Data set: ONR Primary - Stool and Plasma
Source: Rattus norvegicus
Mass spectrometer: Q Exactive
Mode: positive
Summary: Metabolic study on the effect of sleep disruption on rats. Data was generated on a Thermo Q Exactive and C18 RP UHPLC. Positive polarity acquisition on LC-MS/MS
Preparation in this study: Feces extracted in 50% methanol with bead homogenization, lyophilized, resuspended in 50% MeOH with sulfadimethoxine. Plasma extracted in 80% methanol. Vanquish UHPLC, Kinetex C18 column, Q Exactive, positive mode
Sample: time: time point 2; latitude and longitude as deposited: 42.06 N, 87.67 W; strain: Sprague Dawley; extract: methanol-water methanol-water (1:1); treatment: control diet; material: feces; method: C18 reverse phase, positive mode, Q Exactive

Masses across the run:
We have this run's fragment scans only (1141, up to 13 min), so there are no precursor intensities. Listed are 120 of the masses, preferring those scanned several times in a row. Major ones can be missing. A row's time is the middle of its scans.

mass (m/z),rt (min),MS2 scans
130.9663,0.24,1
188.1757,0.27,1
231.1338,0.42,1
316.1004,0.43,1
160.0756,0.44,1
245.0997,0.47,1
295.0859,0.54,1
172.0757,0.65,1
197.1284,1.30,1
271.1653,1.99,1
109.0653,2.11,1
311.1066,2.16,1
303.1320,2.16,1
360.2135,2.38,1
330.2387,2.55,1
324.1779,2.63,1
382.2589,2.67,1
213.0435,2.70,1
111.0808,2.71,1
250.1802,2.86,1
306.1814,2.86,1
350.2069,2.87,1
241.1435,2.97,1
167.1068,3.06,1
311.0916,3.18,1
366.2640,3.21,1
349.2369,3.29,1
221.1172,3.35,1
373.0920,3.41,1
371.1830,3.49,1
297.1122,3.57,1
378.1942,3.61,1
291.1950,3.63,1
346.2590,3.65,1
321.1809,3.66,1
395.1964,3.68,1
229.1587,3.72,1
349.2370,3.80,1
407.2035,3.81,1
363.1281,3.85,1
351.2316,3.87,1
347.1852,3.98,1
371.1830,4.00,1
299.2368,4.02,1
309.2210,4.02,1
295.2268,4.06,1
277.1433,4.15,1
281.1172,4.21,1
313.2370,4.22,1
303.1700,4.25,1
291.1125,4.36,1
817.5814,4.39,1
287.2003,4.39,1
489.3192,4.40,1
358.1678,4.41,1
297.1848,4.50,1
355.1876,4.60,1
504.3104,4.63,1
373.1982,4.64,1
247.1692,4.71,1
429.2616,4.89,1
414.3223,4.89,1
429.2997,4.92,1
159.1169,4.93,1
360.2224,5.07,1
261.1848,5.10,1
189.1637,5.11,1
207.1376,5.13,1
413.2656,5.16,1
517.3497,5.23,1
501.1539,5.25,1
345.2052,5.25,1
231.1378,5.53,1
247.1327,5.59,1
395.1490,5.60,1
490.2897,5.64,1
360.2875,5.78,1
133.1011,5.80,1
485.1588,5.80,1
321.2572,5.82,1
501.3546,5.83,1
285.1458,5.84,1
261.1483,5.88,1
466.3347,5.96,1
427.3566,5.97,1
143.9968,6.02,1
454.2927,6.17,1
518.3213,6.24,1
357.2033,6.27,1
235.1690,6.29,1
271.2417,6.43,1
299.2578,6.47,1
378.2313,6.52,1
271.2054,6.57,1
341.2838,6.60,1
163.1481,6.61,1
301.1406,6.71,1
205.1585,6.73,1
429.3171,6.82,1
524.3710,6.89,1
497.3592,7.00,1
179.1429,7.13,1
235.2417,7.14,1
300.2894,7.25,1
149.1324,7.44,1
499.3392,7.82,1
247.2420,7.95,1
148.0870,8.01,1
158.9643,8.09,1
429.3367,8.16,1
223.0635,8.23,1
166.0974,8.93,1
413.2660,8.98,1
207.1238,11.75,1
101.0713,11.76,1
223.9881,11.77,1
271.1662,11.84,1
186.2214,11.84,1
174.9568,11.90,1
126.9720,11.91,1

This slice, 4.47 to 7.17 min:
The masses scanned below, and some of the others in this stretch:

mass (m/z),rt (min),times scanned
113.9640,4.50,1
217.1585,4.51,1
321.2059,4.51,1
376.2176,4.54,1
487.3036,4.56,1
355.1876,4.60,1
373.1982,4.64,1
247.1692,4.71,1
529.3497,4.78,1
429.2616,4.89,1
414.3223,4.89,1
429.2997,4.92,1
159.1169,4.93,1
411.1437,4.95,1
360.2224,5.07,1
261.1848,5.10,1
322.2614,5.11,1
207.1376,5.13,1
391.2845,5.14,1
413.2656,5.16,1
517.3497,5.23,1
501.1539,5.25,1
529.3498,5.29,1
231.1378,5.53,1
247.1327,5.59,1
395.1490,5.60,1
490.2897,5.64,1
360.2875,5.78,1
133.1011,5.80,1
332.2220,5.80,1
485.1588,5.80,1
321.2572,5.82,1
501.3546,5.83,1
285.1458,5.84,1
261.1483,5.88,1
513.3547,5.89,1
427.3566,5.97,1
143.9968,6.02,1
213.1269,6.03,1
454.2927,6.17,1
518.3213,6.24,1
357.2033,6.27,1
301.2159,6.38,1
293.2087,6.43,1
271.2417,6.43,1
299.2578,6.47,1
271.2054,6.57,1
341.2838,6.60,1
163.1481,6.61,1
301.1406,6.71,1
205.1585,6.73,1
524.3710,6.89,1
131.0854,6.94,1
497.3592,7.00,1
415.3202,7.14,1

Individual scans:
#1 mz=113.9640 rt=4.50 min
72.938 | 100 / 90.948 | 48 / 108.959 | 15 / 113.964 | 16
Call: Probably not a sample metabolite as such: iron adduct ion, FeC2H4NO+.

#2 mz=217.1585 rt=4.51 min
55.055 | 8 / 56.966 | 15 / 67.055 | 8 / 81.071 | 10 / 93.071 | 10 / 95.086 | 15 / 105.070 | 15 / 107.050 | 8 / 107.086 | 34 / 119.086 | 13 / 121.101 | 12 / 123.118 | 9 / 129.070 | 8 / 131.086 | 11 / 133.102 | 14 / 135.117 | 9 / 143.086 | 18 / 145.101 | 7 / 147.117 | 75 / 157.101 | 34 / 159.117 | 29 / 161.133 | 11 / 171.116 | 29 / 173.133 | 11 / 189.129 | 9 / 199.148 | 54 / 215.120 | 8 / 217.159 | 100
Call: Composition C15H21O+; not identified further.
Assigned peaks:
55.055 = C4H7+
67.055 = C5H7+
81.071 = C6H9+
93.071 = C7H9+
95.086 = C7H11+
105.070 = C8H9+
107.050 = C7H7O+
107.086 = C8H11+
119.086 = C9H11+
121.101 = C9H13+
123.118 = C9H15+
129.070 = C10H9+
131.086 = C10H11+
133.102 = C10H13+
135.117 = C10H15+
143.086 = C11H11+
145.101 = C11H13+
147.117 = C11H15+
157.101 = C12H13+
159.117 = C12H15+
161.133 = C12H17+
171.116 = C13H15+
173.133 = C13H17+
199.148 = C15H19+
217.159 = precursor

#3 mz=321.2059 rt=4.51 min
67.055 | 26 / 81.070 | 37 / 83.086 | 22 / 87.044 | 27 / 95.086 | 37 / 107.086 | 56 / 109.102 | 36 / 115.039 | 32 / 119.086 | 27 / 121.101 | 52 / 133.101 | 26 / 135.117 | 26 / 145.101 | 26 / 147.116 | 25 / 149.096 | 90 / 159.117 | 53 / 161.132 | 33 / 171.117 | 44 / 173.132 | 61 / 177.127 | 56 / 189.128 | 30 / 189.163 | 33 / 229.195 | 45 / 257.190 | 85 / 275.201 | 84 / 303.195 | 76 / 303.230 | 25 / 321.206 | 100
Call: Ion C19H29O4+, likely [M+H]+ of C19H28O4; structure open.
Assigned peaks:
67.055 = C5H7+
81.070 = C6H9+
83.086 = C6H11+
87.044 = C4H7O2+
95.086 = C7H11+
107.086 = C8H11+
109.102 = C8H13+
115.039 = C5H7O3+
119.086 = C9H11+
121.101 = C9H13+
133.101 = C10H13+
135.117 = C10H15+
145.101 = C11H13+
147.116 = C11H15+
149.096 = C10H13O+
159.117 = C12H15+
161.132 = C12H17+
171.117 = C13H15+
173.132 = C13H17+
177.127 = C12H17O+
189.128 = C13H17O+
189.163 = C14H21+
229.195 = C17H25+
257.190 = C18H25O+
275.201 = C18H27O2+
303.195 = C19H27O3+
321.206 = precursor

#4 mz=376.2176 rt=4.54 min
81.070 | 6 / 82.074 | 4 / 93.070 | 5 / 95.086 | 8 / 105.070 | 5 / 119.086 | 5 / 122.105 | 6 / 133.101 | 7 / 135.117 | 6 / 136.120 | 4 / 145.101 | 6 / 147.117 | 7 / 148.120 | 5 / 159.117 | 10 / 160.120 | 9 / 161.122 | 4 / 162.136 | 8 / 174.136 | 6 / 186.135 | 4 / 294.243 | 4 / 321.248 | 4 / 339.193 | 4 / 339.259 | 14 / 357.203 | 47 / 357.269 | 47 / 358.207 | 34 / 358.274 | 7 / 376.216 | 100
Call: Tentative composition C20H32NaO5+. The selected precursor is its M+1 isotope peak.

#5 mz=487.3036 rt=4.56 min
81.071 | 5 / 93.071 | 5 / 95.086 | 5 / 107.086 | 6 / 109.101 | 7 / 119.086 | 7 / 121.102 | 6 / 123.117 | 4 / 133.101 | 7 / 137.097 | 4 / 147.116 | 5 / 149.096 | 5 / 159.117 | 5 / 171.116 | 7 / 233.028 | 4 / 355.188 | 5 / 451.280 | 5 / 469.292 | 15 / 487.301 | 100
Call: Ion C27H44NaO6+, likely [M+Na]+ of C27H44O6; structure open. This scan alone may not settle the call.
Assigned peaks:
81.071 = C6H9+
93.071 = C7H9+
95.086 = C7H11+
107.086 = C8H11+
109.101 = C8H13+
119.086 = C9H11+
121.102 = C9H13+
123.117 = C9H15+
133.101 = C10H13+
137.097 = C9H13O+
147.116 = C11H15+
149.096 = C10H13O+
159.117 = C12H15+
355.188 = C20H28NaO4+
469.292 = C27H42NaO5+
487.301 = precursor

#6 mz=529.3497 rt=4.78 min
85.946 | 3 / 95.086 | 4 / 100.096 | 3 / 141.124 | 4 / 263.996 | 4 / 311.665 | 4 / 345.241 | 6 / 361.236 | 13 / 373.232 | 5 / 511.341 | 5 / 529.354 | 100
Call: Composition C30H50NaO6+; not identified further.
Assigned peaks:
95.086 = C7H11+
345.241 = C20H34NaO3+
361.236 = C20H34NaO4+
511.341 = C30H48NaO5+
529.354 = precursor

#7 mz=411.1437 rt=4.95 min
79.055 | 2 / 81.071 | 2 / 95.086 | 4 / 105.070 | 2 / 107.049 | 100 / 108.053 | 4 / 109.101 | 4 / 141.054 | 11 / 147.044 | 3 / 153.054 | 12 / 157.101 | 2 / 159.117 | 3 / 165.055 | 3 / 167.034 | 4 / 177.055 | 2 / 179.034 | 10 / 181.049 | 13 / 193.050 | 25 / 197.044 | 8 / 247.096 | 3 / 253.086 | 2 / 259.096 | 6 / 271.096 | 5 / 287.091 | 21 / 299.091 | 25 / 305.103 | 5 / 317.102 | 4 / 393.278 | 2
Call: Ion C23H23O7+, likely [M+H]+ of C23H22O7; structure open.
Candidates for C23H22O7 [M+H]+, with the chance of each:
COc1cc(O)c(Cc2ccccc2O)c(O)c1C(=O)C(O)Cc1ccc(O)cc1 (in silico): 0.15
none of these: 0.85
Assigned peaks:
95.086 = C7H11+
107.049 = C7H7O+
141.054 = C7H9O3+
153.054 = C8H9O3+
167.034 = C8H7O4+
179.034 = C9H7O4+
181.049 = C9H9O4+
193.050 = C10H9O4+
197.044 = C9H9O5+
259.096 = C15H15O4+
271.096 = C16H15O4+
287.091 = C16H15O5+
299.091 = C17H15O5+
305.103 = C16H17O6+

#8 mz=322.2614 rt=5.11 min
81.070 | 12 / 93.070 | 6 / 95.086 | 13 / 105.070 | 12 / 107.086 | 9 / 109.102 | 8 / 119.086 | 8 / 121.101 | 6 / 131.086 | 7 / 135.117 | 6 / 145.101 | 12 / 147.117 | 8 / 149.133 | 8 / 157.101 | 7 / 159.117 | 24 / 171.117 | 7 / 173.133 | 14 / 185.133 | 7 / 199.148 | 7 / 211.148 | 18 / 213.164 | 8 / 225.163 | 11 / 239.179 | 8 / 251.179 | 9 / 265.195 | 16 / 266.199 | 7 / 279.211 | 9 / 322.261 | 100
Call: By mass alone: 121.101 C9H13+, 119.086 C9H11+, 109.102 C8H13+, 107.086 C8H11+, 105.070 C8H9+, 95.086 C7H11+, 93.070 C7H9+, 81.070 C6H9+.

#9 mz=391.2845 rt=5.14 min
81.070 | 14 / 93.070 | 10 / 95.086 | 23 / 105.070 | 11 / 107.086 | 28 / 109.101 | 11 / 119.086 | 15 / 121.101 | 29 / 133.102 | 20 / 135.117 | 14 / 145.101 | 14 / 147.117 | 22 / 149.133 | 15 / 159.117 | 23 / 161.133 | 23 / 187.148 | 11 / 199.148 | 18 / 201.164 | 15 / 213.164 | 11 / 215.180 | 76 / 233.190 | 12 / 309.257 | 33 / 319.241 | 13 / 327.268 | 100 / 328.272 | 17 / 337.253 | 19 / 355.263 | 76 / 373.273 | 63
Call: [M+H]+, C24H38O4, C1(O)CCC2(C)C(CCC3C2CC(=O)C2(C)C(C(C)CCC(=O)O)CCC32)C1, 12-Ketolithocholic acid [level 2] No standard was run, so an isomer is possible.
Assigned peaks:
95.086 = C7H11+
105.070 = C8H9+
107.086 = C8H11+
109.101 = C8H13+
119.086 = C9H11+
121.101 = C9H13+
133.102 = C10H13+
135.117 = C10H15+
145.101 = C11H13+
147.117 = C11H15+
149.133 = C11H17+
159.117 = C12H15+
161.133 = C12H17+
187.148 = C14H19+
199.148 = C15H19+
201.164 = C15H21+
213.164 = C16H21+
215.180 = C16H23+
327.268 = C23H35O+
337.253 = C24H33O+
355.263 = C24H35O2+
373.273 = C24H37O3+

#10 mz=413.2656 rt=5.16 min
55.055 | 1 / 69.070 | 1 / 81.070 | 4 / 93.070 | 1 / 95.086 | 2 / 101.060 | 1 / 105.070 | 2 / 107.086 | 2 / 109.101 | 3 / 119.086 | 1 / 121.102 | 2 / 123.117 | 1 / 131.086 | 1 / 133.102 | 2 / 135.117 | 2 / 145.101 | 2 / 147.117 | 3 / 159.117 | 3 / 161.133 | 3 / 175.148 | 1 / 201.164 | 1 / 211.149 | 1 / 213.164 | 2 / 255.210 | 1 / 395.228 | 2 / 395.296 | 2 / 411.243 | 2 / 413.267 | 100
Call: Comes out with scan 9, and the two masses fit one molecule, C24H38O4, as [M+H]+ there and [M+Na]+ here. The ion is then C24H38NaO4+.
Candidates for C24H38O4 [M+Na]+, with the chance of each:
CC(CCC(=O)O)C1CCC2C3CC(=O)C4CC(O)CCC4(C)C3CCC12C: 0.08
3alpha,7beta-Dihydroxy-5beta-chol-22-en-24-oic Acid, CC(C=CC(=O)O)C1CCC2C3C(O)CC4CC(O)CCC4(C)C3CCC12C: 0.06
12alpha-hydroxy-3-oxo-5beta-cholan-24-oate, CC(CCC(=O)O)C1CCC2C3CCC4CC(=O)CCC4(C)C3CC(O)C12C: 0.03
none of these: 0.83
Assigned peaks:
55.055 = C4H7+
69.070 = C5H9+
81.070 = C6H9+
93.070 = C7H9+
95.086 = C7H11+
101.060 = C5H9O2+
105.070 = C8H9+
107.086 = C8H11+
109.101 = C8H13+
119.086 = C9H11+
121.102 = C9H13+
123.117 = C9H15+
131.086 = C10H11+
133.102 = C10H13+
135.117 = C10H15+
145.101 = C11H13+
147.117 = C11H15+
159.117 = C12H15+
161.133 = C12H17+
175.148 = C13H19+
201.164 = C15H21+
211.149 = C16H19+
213.164 = C16H21+
255.210 = C19H27+
413.267 = precursor

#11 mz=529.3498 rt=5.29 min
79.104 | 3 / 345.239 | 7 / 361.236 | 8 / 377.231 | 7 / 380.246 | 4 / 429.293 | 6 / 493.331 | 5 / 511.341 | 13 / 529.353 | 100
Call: Ion C30H50NaO6+, likely [M+Na]+ of C30H50O6; structure open.
Assigned peaks:
361.236 = C20H34NaO4+
377.231 = C20H34NaO5+
511.341 = C30H48NaO5+
529.353 = precursor

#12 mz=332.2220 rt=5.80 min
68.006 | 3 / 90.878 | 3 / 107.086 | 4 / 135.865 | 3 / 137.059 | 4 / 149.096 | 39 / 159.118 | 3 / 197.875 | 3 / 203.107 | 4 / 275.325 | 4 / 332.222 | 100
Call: Composition C20H30NO3+; not identified further.
Assigned peaks:
107.086 = C8H11+
149.096 = C10H13O+
159.118 = C12H15+
203.107 = C13H15O2+
332.222 = precursor

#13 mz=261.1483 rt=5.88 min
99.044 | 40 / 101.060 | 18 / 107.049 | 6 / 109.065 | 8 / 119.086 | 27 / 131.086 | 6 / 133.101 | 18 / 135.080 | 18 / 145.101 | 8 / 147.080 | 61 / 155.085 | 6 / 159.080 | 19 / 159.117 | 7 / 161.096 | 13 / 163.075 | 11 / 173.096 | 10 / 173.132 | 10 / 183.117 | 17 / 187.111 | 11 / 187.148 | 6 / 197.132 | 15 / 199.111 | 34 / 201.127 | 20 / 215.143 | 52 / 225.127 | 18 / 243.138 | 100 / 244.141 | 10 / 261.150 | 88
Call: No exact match. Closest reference: Terrecyclic Acid, C=C1C(=O)CC2C3CCC(C(=O)O)C12CC3(C)C ([M+H]+ 249.1485), shifted by +12.0000 (+C). (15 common, 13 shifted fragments) So [M+H]+ of C16H20O3. Treat the relationship as a lead only.
Assigned peaks:
109.065 = C7H9O+
119.086 = C9H11+
131.086 = C10H11+
133.101 = C10H13+
135.080 = C9H11O+
145.101 = C11H13+
147.080 = C10H11O+
155.085 = C12H11+
159.080 = C11H11O+
159.117 = C12H15+
161.096 = C11H13O+
163.075 = C10H11O2+
173.096 = C12H13O+
173.132 = C13H17+
183.117 = C14H15+
187.111 = C13H15O+
187.148 = C14H19+
197.132 = C15H17+
201.127 = C14H17O+
215.143 = C15H19O+
225.127 = C16H17O+
243.138 = C16H19O2+
261.150 = precursor

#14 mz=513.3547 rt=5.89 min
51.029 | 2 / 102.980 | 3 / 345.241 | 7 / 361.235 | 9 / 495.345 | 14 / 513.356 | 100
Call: Composition C30H50NaO5+; not identified further.
Assigned peaks:
102.980 = C4NaO2+
345.241 = C20H34NaO3+
361.235 = C20H34NaO4+
495.345 = C30H48NaO4+
513.356 = precursor

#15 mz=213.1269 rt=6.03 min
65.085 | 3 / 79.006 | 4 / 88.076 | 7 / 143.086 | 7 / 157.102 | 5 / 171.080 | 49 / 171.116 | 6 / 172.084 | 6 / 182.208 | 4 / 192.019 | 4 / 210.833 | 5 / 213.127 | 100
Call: Composition C15H17O+; not identified further. This scan alone may not settle the call.
Assigned peaks:
143.086 = C11H11+
157.102 = C12H13+
171.080 = C12H11O+
213.127 = precursor

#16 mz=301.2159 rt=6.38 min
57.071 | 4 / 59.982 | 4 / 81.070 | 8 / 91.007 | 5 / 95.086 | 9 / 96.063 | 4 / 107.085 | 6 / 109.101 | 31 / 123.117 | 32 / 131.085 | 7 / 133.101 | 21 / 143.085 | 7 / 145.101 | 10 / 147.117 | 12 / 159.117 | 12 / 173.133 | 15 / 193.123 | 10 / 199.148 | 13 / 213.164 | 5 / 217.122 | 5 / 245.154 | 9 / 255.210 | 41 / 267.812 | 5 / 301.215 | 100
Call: Composition C20H29O2+; not identified further.
Assigned peaks:
57.071 = C4H9+
81.070 = C6H9+
95.086 = C7H11+
107.085 = C8H11+
109.101 = C8H13+
123.117 = C9H15+
131.085 = C10H11+
133.101 = C10H13+
143.085 = C11H11+
145.101 = C11H13+
147.117 = C11H15+
159.117 = C12H15+
173.133 = C13H17+
193.123 = C12H17O2+
199.148 = C15H19+
213.164 = C16H21+
217.122 = C14H17O2+
245.154 = C16H21O2+
255.210 = C19H27+
301.215 = precursor

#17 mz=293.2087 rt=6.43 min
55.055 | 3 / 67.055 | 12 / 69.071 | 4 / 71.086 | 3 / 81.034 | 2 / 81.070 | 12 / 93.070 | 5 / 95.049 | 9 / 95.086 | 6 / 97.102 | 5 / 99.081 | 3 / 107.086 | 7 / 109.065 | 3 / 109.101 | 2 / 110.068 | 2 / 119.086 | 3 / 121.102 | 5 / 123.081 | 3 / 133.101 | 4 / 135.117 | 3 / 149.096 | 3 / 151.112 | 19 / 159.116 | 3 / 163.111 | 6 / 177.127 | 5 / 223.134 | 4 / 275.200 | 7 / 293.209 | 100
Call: Composition C16H30NaO3+; not identified further. Another ion of the same compound would help confirm this.
Assigned peaks:
55.055 = C4H7+
67.055 = C5H7+
69.071 = C5H9+
71.086 = C5H11+
81.034 = C5H5O+
81.070 = C6H9+
93.070 = C7H9+
95.049 = C6H7O+
95.086 = C7H11+
97.102 = C7H13+
99.081 = C6H11O+
107.086 = C8H11+
109.065 = C7H9O+
109.101 = C8H13+
119.086 = C9H11+
121.102 = C9H13+
123.081 = C8H11O+
133.101 = C10H13+
135.117 = C10H15+
149.096 = C10H13O+
151.112 = C10H15O+
159.116 = C12H15+
293.209 = precursor

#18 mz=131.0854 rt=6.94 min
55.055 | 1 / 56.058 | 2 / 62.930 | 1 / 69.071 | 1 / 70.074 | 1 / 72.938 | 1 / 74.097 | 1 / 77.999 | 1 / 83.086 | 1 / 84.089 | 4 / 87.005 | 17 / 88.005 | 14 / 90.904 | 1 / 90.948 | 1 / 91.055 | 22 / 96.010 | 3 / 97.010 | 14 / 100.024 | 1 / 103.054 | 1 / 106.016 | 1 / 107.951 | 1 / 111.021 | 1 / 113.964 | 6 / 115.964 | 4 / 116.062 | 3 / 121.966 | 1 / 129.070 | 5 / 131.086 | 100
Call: Tentative composition C10H11+.

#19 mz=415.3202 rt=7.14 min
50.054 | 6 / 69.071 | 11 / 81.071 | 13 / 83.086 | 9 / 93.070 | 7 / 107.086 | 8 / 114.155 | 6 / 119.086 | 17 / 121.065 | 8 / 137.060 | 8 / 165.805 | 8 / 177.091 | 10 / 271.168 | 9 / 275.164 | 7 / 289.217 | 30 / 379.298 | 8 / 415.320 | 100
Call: Ion C27H43O3+, likely [M+H]+ of C27H42O3; structure open.
Candidates for C27H42O3 [M+H]+, with the chance of each:
5alpha,9alpha-epidioxy-cholesta-6,8(14)-dien-3beta-ol, CC(C)CCCC(C)C1CCC2=C3C=CC45CC(O)CCC4(C)C3(CCC21C)OO5: 0.22
CCCCCCC(C)(C)c1cc2c(c3c1CCCO3)C1CC(O)CCC1C(C)(C)O2: 0.11
C=C1C(=O)CC(O)CC1=CC1OC12CCCC1(C)C(C(C)CCCC(C)C)CCC12: 0.06
none of these: 0.61
Assigned peaks:
69.071 = C5H9+
81.071 = C6H9+
83.086 = C6H11+
93.070 = C7H9+
107.086 = C8H11+
119.086 = C9H11+
121.065 = C8H9O+
137.060 = C8H9O2+
177.091 = C11H13O2+
275.164 = C17H23O3+
289.217 = C19H29O2+
415.320 = precursor

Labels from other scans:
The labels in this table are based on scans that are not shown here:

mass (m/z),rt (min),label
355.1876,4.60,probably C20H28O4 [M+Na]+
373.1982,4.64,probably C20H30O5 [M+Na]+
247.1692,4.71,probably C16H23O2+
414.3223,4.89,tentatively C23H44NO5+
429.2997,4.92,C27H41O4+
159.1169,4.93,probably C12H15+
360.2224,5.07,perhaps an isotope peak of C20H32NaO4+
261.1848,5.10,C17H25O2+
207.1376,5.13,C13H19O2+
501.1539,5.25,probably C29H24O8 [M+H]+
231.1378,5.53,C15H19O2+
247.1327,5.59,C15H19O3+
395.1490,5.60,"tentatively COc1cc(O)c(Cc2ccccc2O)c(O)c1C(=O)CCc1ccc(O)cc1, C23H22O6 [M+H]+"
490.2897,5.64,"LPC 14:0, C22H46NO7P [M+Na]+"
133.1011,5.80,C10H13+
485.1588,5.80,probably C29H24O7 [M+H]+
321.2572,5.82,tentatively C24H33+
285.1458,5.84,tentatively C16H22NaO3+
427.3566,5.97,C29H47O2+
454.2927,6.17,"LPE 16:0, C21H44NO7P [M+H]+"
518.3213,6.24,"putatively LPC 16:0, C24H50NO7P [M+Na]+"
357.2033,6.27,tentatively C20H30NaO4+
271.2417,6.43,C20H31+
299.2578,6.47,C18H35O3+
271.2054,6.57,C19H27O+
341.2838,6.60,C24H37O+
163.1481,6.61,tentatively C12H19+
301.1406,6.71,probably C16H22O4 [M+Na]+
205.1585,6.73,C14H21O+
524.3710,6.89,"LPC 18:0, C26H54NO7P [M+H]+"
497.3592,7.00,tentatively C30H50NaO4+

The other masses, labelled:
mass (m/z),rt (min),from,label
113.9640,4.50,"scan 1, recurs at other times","probably an iron adduct ion (perhaps background, or a peak's tail)"
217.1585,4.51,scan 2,C15H21O+
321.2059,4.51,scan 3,probably C19H28O4 [M+H]+
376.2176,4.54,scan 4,perhaps an isotope peak of C20H32NaO5+
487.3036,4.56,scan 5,probably C27H44O6 [M+Na]+
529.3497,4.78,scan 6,C30H50NaO6+
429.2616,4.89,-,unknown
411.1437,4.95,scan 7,probably C23H22O7 [M+H]+
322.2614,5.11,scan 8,unknown
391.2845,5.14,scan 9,"putatively 12-Ketolithocholic acid, C24H38O4 [M+H]+"
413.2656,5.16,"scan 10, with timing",probably [M+Na]+ of the molecule that gives 391.2845 (putatively 12-Ketolithocholic acid)
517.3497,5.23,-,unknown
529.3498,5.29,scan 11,probably C30H50O6 [M+Na]+
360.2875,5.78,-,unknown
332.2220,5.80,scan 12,C20H30NO3+
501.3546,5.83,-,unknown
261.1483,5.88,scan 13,probably C16H20O3 [M+H]+
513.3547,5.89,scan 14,C30H50NaO5+
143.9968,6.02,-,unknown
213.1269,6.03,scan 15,probably C15H17O+
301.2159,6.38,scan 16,C20H29O2+
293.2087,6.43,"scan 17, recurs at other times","probably C16H30NaO3+ (perhaps background, or a peak's tail)"
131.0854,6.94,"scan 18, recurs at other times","tentatively C10H11+ (perhaps background, or a peak's tail)"
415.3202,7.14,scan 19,probably C27H42O3 [M+H]+

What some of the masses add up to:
- At 5.14 min, 2 masses probably come from one molecule, putatively 12-Ketolithocholic acid (C24H38O4): 391.2845 [M+H]+ and 413.2656 [M+Na]+.